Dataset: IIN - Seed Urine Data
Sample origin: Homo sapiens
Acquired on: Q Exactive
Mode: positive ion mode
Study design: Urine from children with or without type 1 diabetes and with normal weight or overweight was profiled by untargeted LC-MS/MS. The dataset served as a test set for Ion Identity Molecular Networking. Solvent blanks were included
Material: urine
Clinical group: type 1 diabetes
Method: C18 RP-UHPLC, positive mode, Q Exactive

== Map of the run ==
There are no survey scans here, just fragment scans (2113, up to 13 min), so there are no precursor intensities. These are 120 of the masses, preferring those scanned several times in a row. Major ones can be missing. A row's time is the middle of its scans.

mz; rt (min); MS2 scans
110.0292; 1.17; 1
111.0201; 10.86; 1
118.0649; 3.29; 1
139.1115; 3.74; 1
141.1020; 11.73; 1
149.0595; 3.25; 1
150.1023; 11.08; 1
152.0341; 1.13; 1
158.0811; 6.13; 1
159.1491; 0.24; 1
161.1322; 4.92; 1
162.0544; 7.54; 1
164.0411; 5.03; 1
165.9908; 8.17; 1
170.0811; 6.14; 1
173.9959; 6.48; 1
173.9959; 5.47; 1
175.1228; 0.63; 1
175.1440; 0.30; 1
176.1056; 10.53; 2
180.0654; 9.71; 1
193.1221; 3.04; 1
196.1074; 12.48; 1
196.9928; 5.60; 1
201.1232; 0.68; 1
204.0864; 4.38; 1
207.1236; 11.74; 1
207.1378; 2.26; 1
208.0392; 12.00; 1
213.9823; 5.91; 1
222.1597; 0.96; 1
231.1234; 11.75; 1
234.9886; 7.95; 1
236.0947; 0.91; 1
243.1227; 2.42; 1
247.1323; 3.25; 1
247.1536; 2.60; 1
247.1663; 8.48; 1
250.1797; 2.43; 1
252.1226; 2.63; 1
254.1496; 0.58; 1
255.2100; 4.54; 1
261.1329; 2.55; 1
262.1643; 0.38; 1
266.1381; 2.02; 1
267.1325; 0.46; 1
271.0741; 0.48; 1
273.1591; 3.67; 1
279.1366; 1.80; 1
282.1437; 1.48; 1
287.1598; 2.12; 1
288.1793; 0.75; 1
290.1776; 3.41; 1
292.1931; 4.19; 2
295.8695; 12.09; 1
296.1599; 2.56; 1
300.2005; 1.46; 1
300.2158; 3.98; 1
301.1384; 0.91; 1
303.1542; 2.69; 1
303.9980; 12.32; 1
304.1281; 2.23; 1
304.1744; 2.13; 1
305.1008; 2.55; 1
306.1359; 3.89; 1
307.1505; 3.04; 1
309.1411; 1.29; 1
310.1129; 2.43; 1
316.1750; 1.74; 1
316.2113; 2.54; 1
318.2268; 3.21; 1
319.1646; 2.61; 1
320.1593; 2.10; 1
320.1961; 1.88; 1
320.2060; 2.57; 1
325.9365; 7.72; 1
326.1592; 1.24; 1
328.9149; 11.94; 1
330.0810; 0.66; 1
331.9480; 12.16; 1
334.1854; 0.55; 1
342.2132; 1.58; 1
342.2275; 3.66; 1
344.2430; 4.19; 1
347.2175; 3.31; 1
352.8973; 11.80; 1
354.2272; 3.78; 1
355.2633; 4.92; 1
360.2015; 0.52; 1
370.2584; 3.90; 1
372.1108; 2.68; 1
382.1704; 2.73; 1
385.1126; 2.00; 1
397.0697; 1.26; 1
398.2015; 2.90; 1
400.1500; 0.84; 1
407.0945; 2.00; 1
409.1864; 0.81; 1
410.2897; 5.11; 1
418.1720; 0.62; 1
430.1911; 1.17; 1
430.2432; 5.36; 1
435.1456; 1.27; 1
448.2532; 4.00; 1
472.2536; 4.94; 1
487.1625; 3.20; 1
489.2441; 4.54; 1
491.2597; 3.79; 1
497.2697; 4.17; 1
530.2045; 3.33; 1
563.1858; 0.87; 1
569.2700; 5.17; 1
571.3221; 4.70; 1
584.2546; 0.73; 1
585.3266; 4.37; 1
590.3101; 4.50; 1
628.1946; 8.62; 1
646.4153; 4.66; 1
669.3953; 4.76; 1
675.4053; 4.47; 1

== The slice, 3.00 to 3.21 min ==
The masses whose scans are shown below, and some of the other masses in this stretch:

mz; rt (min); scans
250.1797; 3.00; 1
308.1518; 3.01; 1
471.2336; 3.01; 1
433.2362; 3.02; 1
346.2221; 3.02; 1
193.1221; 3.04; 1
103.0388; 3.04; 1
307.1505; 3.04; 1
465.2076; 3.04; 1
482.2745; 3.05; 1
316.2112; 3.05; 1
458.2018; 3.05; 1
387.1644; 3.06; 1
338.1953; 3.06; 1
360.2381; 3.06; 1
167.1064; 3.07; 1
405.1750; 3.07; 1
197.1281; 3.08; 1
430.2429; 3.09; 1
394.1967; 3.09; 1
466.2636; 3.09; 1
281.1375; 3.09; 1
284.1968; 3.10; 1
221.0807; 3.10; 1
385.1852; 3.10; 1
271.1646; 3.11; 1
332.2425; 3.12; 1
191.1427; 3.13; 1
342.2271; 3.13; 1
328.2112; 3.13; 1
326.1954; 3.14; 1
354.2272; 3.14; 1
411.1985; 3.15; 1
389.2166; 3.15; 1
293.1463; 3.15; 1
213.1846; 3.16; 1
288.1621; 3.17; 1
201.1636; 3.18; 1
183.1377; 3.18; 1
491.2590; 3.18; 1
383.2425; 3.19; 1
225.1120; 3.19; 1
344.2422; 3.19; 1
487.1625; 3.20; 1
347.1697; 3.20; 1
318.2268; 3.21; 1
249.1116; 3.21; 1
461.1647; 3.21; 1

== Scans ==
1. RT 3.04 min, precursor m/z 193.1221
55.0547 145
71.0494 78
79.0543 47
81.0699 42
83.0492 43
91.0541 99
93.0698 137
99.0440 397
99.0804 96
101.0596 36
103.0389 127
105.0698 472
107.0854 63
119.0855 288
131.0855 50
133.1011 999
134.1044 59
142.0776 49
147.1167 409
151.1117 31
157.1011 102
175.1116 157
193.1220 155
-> The ion is C12H17O2+.
Fragment ions: 193.1220: precursor | 175.1116: C12H15O+ (H2O lost) | 157.1011: C12H13+ (2 H2O lost) | 147.1167: C11H15+ (CH2O2 lost) | 133.1011: C10H13+ (C2H4O2 lost) | 131.0855: C10H11+ (C2H6O2 lost) | 119.0855: C9H11+ (C3H6O2 lost) | 107.0854: C8H11+ (C4H6O2 lost) | 105.0698: C8H9+ (C4H8O2 lost) | 99.0804: C6H11O+ (C6H6O lost) | 99.0440: C5H7O2+ (C7H10 lost) | 93.0698: C7H9+ | 91.0541: C7H7+ | 83.0492: C5H7O+ | 81.0699: C6H9+ | 79.0543: C6H7+ | 71.0494: C4H7O+ | 55.0547: C4H7+

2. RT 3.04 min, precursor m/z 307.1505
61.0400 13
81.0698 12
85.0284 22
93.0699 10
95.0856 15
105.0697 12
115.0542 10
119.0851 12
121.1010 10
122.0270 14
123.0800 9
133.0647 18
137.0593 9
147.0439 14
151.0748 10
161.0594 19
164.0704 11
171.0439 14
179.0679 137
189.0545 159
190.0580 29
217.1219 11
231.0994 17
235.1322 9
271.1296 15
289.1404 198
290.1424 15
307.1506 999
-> The ion is C15H24NaO5+. Another ion of the same compound would help confirm this.
Fragment ions: 307.1506: precursor | 289.1404: C15H22NaO4+ (H2O lost) | 235.1322: C14H19O3+ | 231.0994: C12H16NaO3+ (C3H8O2 lost) | 217.1219: C14H17O2+ | 179.0679: C8H12NaO3+ | 161.0594: C10H9O2+ | 151.0748: C9H11O2+ | 147.0439: C9H7O2+ | 137.0593: C8H9O2+ | 133.0647: C9H9O+ | 123.0800: C8H11O+ | 121.1010: C9H13+ | 119.0851: C9H11+ | 115.0542: C9H7+ | 105.0697: C8H9+ | 95.0856: C7H11+ | 93.0699: C7H9+ | 85.0284: C4H5O2+ | 81.0698: C6H9+

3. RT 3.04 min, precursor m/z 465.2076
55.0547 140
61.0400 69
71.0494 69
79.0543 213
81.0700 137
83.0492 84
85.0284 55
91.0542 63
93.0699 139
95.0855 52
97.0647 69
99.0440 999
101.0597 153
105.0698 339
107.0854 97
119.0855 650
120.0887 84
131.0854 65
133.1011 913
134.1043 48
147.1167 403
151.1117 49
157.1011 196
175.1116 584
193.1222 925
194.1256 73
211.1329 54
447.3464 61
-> Tentative composition C19H33N2O11+. Another ion of the same compound would help confirm this.
Fragment ions: 211.1329: C12H19O3+ | 193.1222: C12H17O2+ | 175.1116: C12H15O+ | 157.1011: C12H13+ | 151.1117: C10H15O+ | 147.1167: C11H15+ | 133.1011: C10H13+ | 131.0854: C10H11+ | 119.0855: C9H11+ | 107.0854: C8H11+ | 105.0698: C8H9+ | 101.0597: C5H9O2+ | 99.0440: C5H7O2+ | 97.0647: C6H9O+ | 95.0855: C7H11+ | 93.0699: C7H9+ | 91.0542: C7H7+ | 85.0284: C4H5O2+ | 83.0492: C5H7O+ | 81.0700: C6H9+ | 79.0543: C6H7+ | 71.0494: C4H7O+ | 55.0547: C4H7+

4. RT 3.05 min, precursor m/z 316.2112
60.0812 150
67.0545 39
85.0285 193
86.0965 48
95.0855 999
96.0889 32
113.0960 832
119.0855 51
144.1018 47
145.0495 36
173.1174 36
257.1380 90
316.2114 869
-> C16H30NO5+; most likely C16H29NO5 as [M+H]+. No structure assigned.
Fragment ions: 316.2114: precursor | 257.1380: C13H21O5+ (C3H9N lost) | 144.1018: C7H14NO2+ | 119.0855: C9H11+ | 113.0960: C7H13O+ | 95.0855: C7H11+ | 86.0965: C5H12N+ | 85.0285: C4H5O2+ | 60.0812: C3H10N+

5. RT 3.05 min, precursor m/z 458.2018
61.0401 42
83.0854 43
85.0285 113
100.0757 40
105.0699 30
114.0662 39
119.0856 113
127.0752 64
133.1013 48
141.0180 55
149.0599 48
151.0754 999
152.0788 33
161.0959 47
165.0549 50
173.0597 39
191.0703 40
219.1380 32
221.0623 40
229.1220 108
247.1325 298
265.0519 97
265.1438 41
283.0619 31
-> C21H32NO10+; most likely C21H28O10 as [M+NH4]+. No structure assigned. Class: Organooxygen compounds.
Fragment ions: 265.1438: C15H21O4+ | 247.1325: C15H19O3+ | 229.1220: C15H17O2+ | 191.0703: C11H11O3+ | 165.0549: C9H9O3+ | 161.0959: C11H13O+ | 151.0754: C9H11O2+ | 149.0599: C9H9O2+ | 141.0180: C6H5O4+ | 133.1013: C10H13+ | 127.0752: C7H11O2+ | 119.0856: C9H11+ | 85.0285: C4H5O2+ | 83.0854: C6H11+
Chance of each structure for C21H28O10 [M+NH4]+: gamma-CEHC glucuronide, Cc1c(OC2OC(C(=O)O)C(O)C(O)C2O)cc2c(c1C)OC(C)(CCC(=O)O)CC2 0.21 | something else 0.79

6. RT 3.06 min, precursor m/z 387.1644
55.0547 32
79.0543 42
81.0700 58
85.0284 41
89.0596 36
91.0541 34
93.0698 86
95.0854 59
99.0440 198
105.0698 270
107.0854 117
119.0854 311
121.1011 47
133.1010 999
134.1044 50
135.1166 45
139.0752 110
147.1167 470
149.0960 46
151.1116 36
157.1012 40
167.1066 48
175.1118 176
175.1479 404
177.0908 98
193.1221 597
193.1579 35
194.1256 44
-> The ion is C18H27O9+. Another ion of the same compound would help confirm this.
Fragment ions: 193.1221: C12H17O2+ | 177.0908: C11H13O2+ | 175.1479: C13H19+ | 175.1118: C12H15O+ | 167.1066: C10H15O2+ | 157.1012: C12H13+ | 149.0960: C10H13O+ | 147.1167: C11H15+ | 139.0752: C8H11O2+ | 135.1166: C10H15+ | 133.1010: C10H13+ | 121.1011: C9H13+ | 119.0854: C9H11+ | 107.0854: C8H11+ | 105.0698: C8H9+ | 99.0440: C5H7O2+ | 95.0854: C7H11+ | 93.0698: C7H9+ | 85.0284: C4H5O2+ | 81.0700: C6H9+ | 79.0543: C6H7+

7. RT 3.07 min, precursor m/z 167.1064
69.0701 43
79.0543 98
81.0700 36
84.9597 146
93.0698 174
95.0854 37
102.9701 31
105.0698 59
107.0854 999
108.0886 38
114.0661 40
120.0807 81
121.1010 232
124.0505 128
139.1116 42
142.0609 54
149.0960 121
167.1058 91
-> The ion is C10H15O2+.
Fragment ions: 167.1058: precursor | 149.0960: C10H13O+ (H2O lost) | 139.1116: C9H15O+ (CO lost) | 121.1010: C9H13+ (CH2O2 lost) | 107.0854: C8H11+ (C2H4O2 lost) | 105.0698: C8H9+ (C2H6O2 lost) | 93.0698: C7H9+ (C3H6O2 lost) | 79.0543: C6H7+ (C4H8O2 lost) | 69.0701: C5H9+ (C5H6O2 lost)

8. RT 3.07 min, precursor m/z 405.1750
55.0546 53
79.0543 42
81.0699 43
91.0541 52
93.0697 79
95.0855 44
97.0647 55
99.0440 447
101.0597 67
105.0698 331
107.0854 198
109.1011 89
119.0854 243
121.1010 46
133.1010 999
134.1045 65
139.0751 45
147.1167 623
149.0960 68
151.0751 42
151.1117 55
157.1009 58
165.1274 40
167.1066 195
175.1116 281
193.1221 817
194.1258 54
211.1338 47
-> C18H29O10+; most likely C18H28O10 as [M+H]+. No structure assigned.
Fragment ions: 193.1221: C12H17O2+ | 175.1116: C12H15O+ | 167.1066: C10H15O2+ | 165.1274: C11H17O+ | 157.1009: C12H13+ | 151.1117: C10H15O+ | 151.0751: C9H11O2+ | 149.0960: C10H13O+ | 147.1167: C11H15+ | 139.0751: C8H11O2+ | 133.1010: C10H13+ | 121.1010: C9H13+ | 119.0854: C9H11+ | 109.1011: C8H13+ | 107.0854: C8H11+ | 105.0698: C8H9+ | 101.0597: C5H9O2+ | 99.0440: C5H7O2+ | 97.0647: C6H9O+ | 95.0855: C7H11+ | 93.0697: C7H9+ | 91.0541: C7H7+ | 81.0699: C6H9+ | 79.0543: C6H7+ | 55.0546: C4H7+

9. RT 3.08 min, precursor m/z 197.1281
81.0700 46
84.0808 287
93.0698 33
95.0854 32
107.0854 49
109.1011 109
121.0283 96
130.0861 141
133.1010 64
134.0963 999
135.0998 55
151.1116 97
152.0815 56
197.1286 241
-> The ion is C10H17N2O2+. Class: Carboxylic acids and derivatives.
Fragment ions: 197.1286: precursor | 134.0963: C9H12N+ (CH5NO2 lost) | 130.0861: C6H12NO2+ (C4H5N lost) | 109.1011: C8H13+ (C2H4N2O2 lost) | 107.0854: C8H11+ (C2H6N2O2 lost) | 84.0808: C5H10N+ | 81.0700: C6H9+

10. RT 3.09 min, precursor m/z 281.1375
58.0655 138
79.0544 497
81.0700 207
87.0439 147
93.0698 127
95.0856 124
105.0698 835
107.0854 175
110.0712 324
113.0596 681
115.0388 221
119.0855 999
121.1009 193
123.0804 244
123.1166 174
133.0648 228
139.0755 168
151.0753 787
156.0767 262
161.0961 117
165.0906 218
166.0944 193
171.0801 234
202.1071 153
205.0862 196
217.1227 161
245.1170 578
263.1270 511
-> Formula C15H20O5 ([M+H]+), rings plus double bonds: 6. No structure assigned.
Fragment ions: 263.1270: C15H19O4+ (H2O lost) | 245.1170: C15H17O3+ (2 H2O lost) | 217.1227: C14H17O2+ (CH2O2 + H2O lost) | 205.0862: C12H13O3+ (C3H8O2 lost) | 171.0801: C12H11O+ | 165.0906: C10H13O2+ | 161.0961: C11H13O+ | 151.0753: C9H11O2+ | 139.0755: C8H11O2+ | 133.0648: C9H9O+ | 123.1166: C9H15+ | 123.0804: C8H11O+ | 121.1009: C9H13+ | 119.0855: C9H11+ | 115.0388: C5H7O3+ | 113.0596: C6H9O2+ | 107.0854: C8H11+ | 105.0698: C8H9+ | 95.0856: C7H11+ | 93.0698: C7H9+ | 87.0439: C4H7O2+ | 81.0700: C6H9+ | 79.0544: C6H7+

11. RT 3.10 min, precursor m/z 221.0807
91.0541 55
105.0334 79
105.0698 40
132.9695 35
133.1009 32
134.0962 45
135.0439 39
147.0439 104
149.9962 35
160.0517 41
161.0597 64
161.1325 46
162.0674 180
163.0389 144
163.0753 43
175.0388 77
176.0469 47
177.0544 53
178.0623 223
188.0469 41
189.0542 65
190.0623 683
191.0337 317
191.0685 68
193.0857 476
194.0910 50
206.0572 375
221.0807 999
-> Neutral formula C12H14O5 ([M+H-H2O]+); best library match 3,4,5-Trimethoxycinnamic acid, SMILES COc1cc(C=CC(=O)O)cc(OC)c1OC. Stereochemistry is not determined. (Phenylpropanoids and polyketides > Cinnamic acids and derivatives).
Fragment ions: 221.0807: precursor | 206.0572: C11H10O4+• | 193.0857: C11H13O3+ (CO lost) | 191.0337: C10H7O4+ (C2H6 lost) | 190.0623: C11H10O3+• | 189.0542: C11H9O3+ (CH4O lost) | 178.0623: C10H10O3+• | 177.0544: C10H9O3+ feruloyl acylium | 175.0388: C10H7O3+ (C2H6O lost) | 163.0753: C10H11O2+ (C2H2O2 lost) | 163.0389: C9H7O3+ caffeoyl acylium | 162.0674: C10H10O2+• | 161.0597: C10H9O2+ (C2H4O2 lost) | 147.0439: C9H7O2+ coumaroyl acylium | 135.0439: C8H7O2+ (C4H6O2 lost) | 133.1009: C10H13+ (C2O4 lost) | 105.0698: C8H9+ | 91.0541: C7H7+ benzyl/tropylium

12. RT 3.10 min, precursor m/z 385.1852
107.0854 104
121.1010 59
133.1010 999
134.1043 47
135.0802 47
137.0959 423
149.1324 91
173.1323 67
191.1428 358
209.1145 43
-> Level 3: related to the [M+H-H2O]+ ion of a known compound, CC(=O)CCC1=C(C)C(OC2OC(CO)C(O)C(O)C2O)C(O)CC1(C)C, with +O -H2 (+13.9793 Da). (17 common, 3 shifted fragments) That gives C19H29O8+. The formula is firmer than the structure.
Fragment ions: 191.1428: C13H19O+ | 173.1323: C13H17+ | 149.1324: C11H17+ | 137.0959: C9H13O+ | 135.0802: C9H11O+ | 133.1010: C10H13+ | 121.1010: C9H13+ | 107.0854: C8H11+

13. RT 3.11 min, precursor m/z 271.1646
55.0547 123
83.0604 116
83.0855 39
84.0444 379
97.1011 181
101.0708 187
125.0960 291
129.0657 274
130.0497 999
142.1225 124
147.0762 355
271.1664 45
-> C13H23N2O4+; most likely C13H22N2O4 as [M+H]+. No structure assigned. Class: Carboxylic acids and derivatives.
Fragment ions: 271.1664: precursor | 147.0762: C5H11N2O3+ | 142.1225: C8H16NO+ | 130.0497: C5H8NO3+ | 129.0657: C5H9N2O2+ | 125.0960: C8H13O+ | 101.0708: C4H9N2O+ | 97.1011: C7H13+ | 84.0444: C4H6NO+ | 83.0604: C4H7N2+ | 55.0547: C4H7+

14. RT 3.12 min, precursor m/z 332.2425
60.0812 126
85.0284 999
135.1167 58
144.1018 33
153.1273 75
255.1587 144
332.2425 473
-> Fragments are those of a acylcarnitine. Mass fits CAR 10:0;O, C17H33NO5, as [M+H]+.
Fragment ions: 332.2425: precursor | 255.1587: C14H23O4+ | 153.1273: C10H17O+ | 135.1167: C10H15+ | 85.0284: C4H5O2+ | 60.0812: C3H10N+

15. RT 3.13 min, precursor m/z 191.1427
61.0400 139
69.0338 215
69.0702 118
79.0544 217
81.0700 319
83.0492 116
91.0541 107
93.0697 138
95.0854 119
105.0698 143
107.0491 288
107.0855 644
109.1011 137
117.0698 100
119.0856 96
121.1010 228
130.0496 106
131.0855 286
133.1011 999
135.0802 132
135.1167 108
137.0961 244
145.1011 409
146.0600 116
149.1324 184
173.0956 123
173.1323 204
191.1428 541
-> The ion is C13H19O+.
Fragment ions: 191.1428: precursor | 173.1323: C13H17+ (H2O lost) | 149.1324: C11H17+ (C2H2O lost) | 145.1011: C11H13+ (C2H6O lost) | 137.0961: C9H13O+ (C4H6 lost) | 135.1167: C10H15+ (C3H4O lost) | 135.0802: C9H11O+ (C4H8 lost) | 133.1011: C10H13+ (C3H6O lost) | 131.0855: C10H11+ (C3H8O lost) | 121.1010: C9H13+ (C4H6O lost) | 119.0856: C9H11+ (C4H8O lost) | 117.0698: C9H9+ (C4H10O lost) | 109.1011: C8H13+ (C5H6O lost) | 107.0855: C8H11+ (C5H8O lost) | 107.0491: C7H7O+ (C6H12 lost) | 105.0698: C8H9+ (C5H10O lost) | 95.0854: C7H11+ (C6H8O lost) | 93.0697: C7H9+ (C6H10O lost) | 91.0541: C7H7+ | 83.0492: C5H7O+ | 81.0700: C6H9+ | 79.0544: C6H7+ | 69.0702: C5H9+ | 69.0338: C4H5O+

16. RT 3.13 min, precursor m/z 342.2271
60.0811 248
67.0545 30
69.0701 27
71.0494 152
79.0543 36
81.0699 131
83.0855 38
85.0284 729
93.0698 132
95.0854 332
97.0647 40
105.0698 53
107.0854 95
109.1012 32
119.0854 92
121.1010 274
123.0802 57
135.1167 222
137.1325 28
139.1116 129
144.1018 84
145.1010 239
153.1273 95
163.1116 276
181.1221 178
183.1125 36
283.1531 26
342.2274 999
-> [M+H]+ of CAR 11:2;O, C18H31NO5 (rule-based lipid annotation).
Fragment ions: 342.2274: precursor | 181.1221: C11H17O2+ | 163.1116: C11H15O+ | 153.1273: C10H17O+ | 145.1010: C11H13+ | 144.1018: C7H14NO2+ | 139.1116: C9H15O+ | 135.1167: C10H15+ | 123.0802: C8H11O+ | 121.1010: C9H13+ | 119.0854: C9H11+ | 109.1012: C8H13+ | 107.0854: C8H11+ | 105.0698: C8H9+ | 97.0647: C6H9O+ | 95.0854: C7H11+ | 93.0698: C7H9+ | 85.0284: C4H5O2+ | 83.0855: C6H11+ | 81.0699: C6H9+ | 79.0543: C6H7+ | 71.0494: C4H7O+ | 67.0545: C5H7+ | 60.0811: C3H10N+

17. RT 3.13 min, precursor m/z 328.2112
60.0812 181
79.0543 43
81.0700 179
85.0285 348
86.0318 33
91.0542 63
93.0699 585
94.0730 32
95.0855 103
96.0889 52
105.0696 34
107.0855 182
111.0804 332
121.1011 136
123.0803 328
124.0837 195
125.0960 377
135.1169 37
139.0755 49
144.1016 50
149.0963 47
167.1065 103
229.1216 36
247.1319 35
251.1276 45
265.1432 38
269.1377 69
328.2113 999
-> [M+H]+ of CAR 10:2;O, C17H29NO5 (rule-based lipid annotation).
Fragment ions: 328.2113: precursor | 269.1377: C14H21O5+ (C3H9N lost) | 265.1432: C15H21O4+ | 251.1276: C14H19O4+ | 247.1319: C15H19O3+ | 229.1216: C15H17O2+ | 167.1065: C10H15O2+ | 149.0963: C10H13O+ | 144.1016: C7H14NO2+ | 139.0755: C8H11O2+ | 135.1169: C10H15+ | 125.0960: C8H13O+ | 123.0803: C8H11O+ | 121.1011: C9H13+ | 111.0804: C7H11O+ | 107.0855: C8H11+ | 105.0696: C8H9+ | 95.0855: C7H11+ | 93.0699: C7H9+ | 91.0542: C7H7+ | 85.0285: C4H5O2+ | 81.0700: C6H9+ | 79.0543: C6H7+ | 60.0812: C3H10N+

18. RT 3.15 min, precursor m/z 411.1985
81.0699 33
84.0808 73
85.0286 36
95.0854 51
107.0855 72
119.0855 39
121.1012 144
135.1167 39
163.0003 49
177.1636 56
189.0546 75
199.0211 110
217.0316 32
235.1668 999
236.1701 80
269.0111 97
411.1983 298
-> C19H32NaO8+; most likely C19H32O8 as [M+Na]+. No structure assigned.
Fragment ions: 411.1983: precursor | 235.1668: C13H24NaO2+ | 199.0211: C6H8NaO6+ | 189.0546: C11H9O3+ | 177.1636: C13H21+ | 163.0003: C6H4NaO4+ | 121.1012: C9H13+ | 107.0855: C8H11+ | 95.0854: C7H11+

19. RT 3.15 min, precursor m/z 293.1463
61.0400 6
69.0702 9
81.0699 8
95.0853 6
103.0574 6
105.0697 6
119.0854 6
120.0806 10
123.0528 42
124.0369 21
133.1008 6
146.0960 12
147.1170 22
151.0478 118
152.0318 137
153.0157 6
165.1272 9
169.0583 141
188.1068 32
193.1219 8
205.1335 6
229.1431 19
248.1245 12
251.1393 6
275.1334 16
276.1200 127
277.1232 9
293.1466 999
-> Elutes with scan 13, and the two masses fit one molecule, C13H22N2O4, as [M+H]+ there and [M+Na]+ here. A weak lead: FA 8:1 amide of glutamine, C13H22N2O4, [M+Na]+.
Fragment ions: 293.1466: precursor | 276.1200: C13H19NNaO4+ (NH3 lost) | 251.1393: C13H19N2O3+ | 248.1245: C12H19NNaO3+ (CH3NO lost) | 229.1431: C12H21O4+ (CHN2Na lost) | 205.1335: C12H17N2O+ | 193.1219: C12H17O2+ | 188.1068: C12H14NO+ | 169.0583: C5H10N2NaO3+ | 165.1272: C11H17O+ | 153.0157: C5H6NaO4+ | 152.0318: C5H7NNaO3+ | 151.0478: C5H8N2NaO2+ | 147.1170: C11H15+ | 146.0960: C10H12N+ | 133.1008: C10H13+ | 124.0369: C4H7NNaO2+ | 123.0528: C4H8N2NaO+ | 120.0806: C8H10N+ | 119.0854: C9H11+ | 105.0697: C8H9+ | 95.0853: C7H11+ | 81.0699: C6H9+ | 69.0702: C5H9+

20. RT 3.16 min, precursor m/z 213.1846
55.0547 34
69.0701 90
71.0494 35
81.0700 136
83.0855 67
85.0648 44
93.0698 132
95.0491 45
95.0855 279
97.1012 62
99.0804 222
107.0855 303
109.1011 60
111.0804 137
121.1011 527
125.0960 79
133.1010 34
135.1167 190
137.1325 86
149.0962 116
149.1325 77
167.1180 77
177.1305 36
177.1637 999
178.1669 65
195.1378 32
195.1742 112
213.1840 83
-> The ion is C13H25O2+.
Fragment ions: 213.1840: precursor | 195.1742: C13H23O+ (H2O lost) | 177.1637: C13H21+ (2 H2O lost) | 149.1325: C11H17+ | 137.1325: C10H17+ (C3H8O2 lost) | 135.1167: C10H15+ | 125.0960: C8H13O+ (C5H12O lost) | 111.0804: C7H11O+ | 109.1011: C8H13+ | 107.0855: C8H11+ | 99.0804: C6H11O+ | 97.1012: C7H13+ | 95.0855: C7H11+ | 95.0491: C6H7O+ | 93.0698: C7H9+ | 85.0648: C5H9O+ | 83.0855: C6H11+ | 81.0700: C6H9+ | 69.0701: C5H9+

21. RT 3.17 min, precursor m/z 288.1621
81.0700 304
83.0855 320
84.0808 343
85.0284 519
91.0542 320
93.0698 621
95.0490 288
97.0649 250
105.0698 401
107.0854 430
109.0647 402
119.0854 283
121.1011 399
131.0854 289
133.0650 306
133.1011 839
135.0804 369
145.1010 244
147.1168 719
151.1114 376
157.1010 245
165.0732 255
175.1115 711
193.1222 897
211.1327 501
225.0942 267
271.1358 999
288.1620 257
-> Level 4: C14H26NO3S+.
Fragment ions: 288.1620: precursor | 271.1358: C14H23O3S+ (NH3 lost) | 225.0942: C12H17O2S+ | 211.1327: C12H19O3+ (C2H7NS lost) | 193.1222: C12H17O2+ | 175.1115: C12H15O+ | 157.1010: C12H13+ | 151.1114: C10H15O+ | 147.1168: C11H15+ | 145.1010: C11H13+ | 135.0804: C9H11O+ | 133.1011: C10H13+ | 133.0650: C9H9O+ | 131.0854: C10H11+ | 121.1011: C9H13+ | 119.0854: C9H11+ | 109.0647: C7H9O+ | 107.0854: C8H11+ | 105.0698: C8H9+ | 97.0649: C6H9O+ | 95.0490: C6H7O+ | 93.0698: C7H9+ | 91.0542: C7H7+ | 85.0284: C4H5O2+ | 84.0808: C5H10N+ | 83.0855: C6H11+ | 81.0700: C6H9+

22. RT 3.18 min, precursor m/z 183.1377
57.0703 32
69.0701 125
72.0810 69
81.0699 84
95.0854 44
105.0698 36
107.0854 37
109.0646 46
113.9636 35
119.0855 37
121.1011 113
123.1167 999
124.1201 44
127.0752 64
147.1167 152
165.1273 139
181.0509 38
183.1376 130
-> C11H19O2+; most likely C11H18O2 as [M+H]+. No structure assigned.
Fragment ions: 183.1376: precursor | 165.1273: C11H17O+ (H2O lost) | 147.1167: C11H15+ (2 H2O lost) | 127.0752: C7H11O2+ (C4H8 lost) | 123.1167: C9H15+ (C2H4O2 lost) | 121.1011: C9H13+ (C2H6O2 lost) | 109.0646: C7H9O+ (C4H10O lost) | 95.0854: C7H11+ (C4H8O2 lost) | 81.0699: C6H9+ | 69.0701: C5H9+
Chance of each structure for C11H18O2 [M+H]+: CC1(C)CCCC2(C)OC(=O)CC12 0.09 | 6-(3-hexenyl)tetrahydro-2H-pyran-2-one, CCC=CCCC1CCCC(=O)O1 0.07 | something else 0.84

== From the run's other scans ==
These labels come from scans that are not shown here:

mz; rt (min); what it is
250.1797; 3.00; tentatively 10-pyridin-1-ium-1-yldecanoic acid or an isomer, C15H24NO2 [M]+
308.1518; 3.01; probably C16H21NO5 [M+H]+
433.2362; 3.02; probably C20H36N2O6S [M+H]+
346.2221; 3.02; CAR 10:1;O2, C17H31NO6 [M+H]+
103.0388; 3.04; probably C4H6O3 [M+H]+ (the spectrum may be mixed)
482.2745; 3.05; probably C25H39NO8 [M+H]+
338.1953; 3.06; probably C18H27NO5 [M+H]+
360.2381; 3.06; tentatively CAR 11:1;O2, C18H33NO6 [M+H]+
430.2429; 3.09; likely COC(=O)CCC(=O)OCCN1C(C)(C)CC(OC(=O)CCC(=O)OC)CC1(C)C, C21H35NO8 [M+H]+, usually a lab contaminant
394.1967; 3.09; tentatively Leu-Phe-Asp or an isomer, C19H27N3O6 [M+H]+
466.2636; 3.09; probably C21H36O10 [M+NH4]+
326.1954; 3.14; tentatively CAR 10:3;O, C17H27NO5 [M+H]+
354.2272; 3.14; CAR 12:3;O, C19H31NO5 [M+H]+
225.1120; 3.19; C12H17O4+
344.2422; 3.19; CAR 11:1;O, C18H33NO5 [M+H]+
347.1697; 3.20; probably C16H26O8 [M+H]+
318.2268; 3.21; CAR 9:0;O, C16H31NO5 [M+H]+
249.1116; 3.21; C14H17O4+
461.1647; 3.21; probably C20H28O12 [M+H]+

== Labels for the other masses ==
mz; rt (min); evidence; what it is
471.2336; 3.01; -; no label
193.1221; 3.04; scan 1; C12H17O2+
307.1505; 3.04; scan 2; probably C15H24NaO5+
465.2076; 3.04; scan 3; tentatively C19H33N2O11+
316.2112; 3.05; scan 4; probably C16H29NO5 [M+H]+
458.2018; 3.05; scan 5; probably C21H28O10 [M+NH4]+
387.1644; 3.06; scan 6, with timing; probably [M+H-H2O]+ of the molecule that gives 405.1750 (C18H28O10)
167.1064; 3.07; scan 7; C10H15O2+
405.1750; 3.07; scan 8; probably C18H28O10 [M+H]+
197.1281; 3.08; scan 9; C10H17N2O2+
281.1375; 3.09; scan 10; probably C15H20O5 [M+H]+
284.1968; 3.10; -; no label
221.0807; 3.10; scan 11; putatively 3,4,5-Trimethoxycinnamic acid, C12H14O5 [M+H-H2O]+
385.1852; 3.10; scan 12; C19H29O8+
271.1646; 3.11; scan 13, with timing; probably [M+H]+ of the molecule that gives 293.1463 (tentatively FA 8:1 amide of glutamine)
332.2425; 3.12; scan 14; CAR 10:0;O, C17H33NO5 [M+H]+
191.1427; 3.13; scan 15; C13H19O+
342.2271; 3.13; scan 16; CAR 11:2;O, C18H31NO5 [M+H]+
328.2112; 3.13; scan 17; CAR 10:2;O, C17H29NO5 [M+H]+
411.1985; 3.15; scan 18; probably C19H32O8 [M+Na]+
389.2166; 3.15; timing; probably [M+H]+ of the molecule that gives 411.1985 (C19H32O8)
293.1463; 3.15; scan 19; tentatively FA 8:1 amide of glutamine, C13H22N2O4 [M+Na]+
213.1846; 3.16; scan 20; C13H25O2+
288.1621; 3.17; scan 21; C14H26NO3S+
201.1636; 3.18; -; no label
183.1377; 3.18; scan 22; probably C11H18O2 [M+H]+
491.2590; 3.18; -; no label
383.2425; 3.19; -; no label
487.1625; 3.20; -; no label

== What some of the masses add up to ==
- At 3.07 min, 2 masses probably come from one molecule, C18H28O10: 405.1750 [M+H]+ and 387.1644 [M+H-H2O]+.
- At 3.15 min, 2 masses probably come from one molecule, C19H32O8: 411.1985 [M+Na]+ and 389.2166 [M+H]+.
- At 3.15 min, 2 masses probably come from one molecule, tentatively FA 8:1 amide of glutamine (C13H22N2O4): 293.1463 [M+Na]+ and 271.1646 [M+H]+.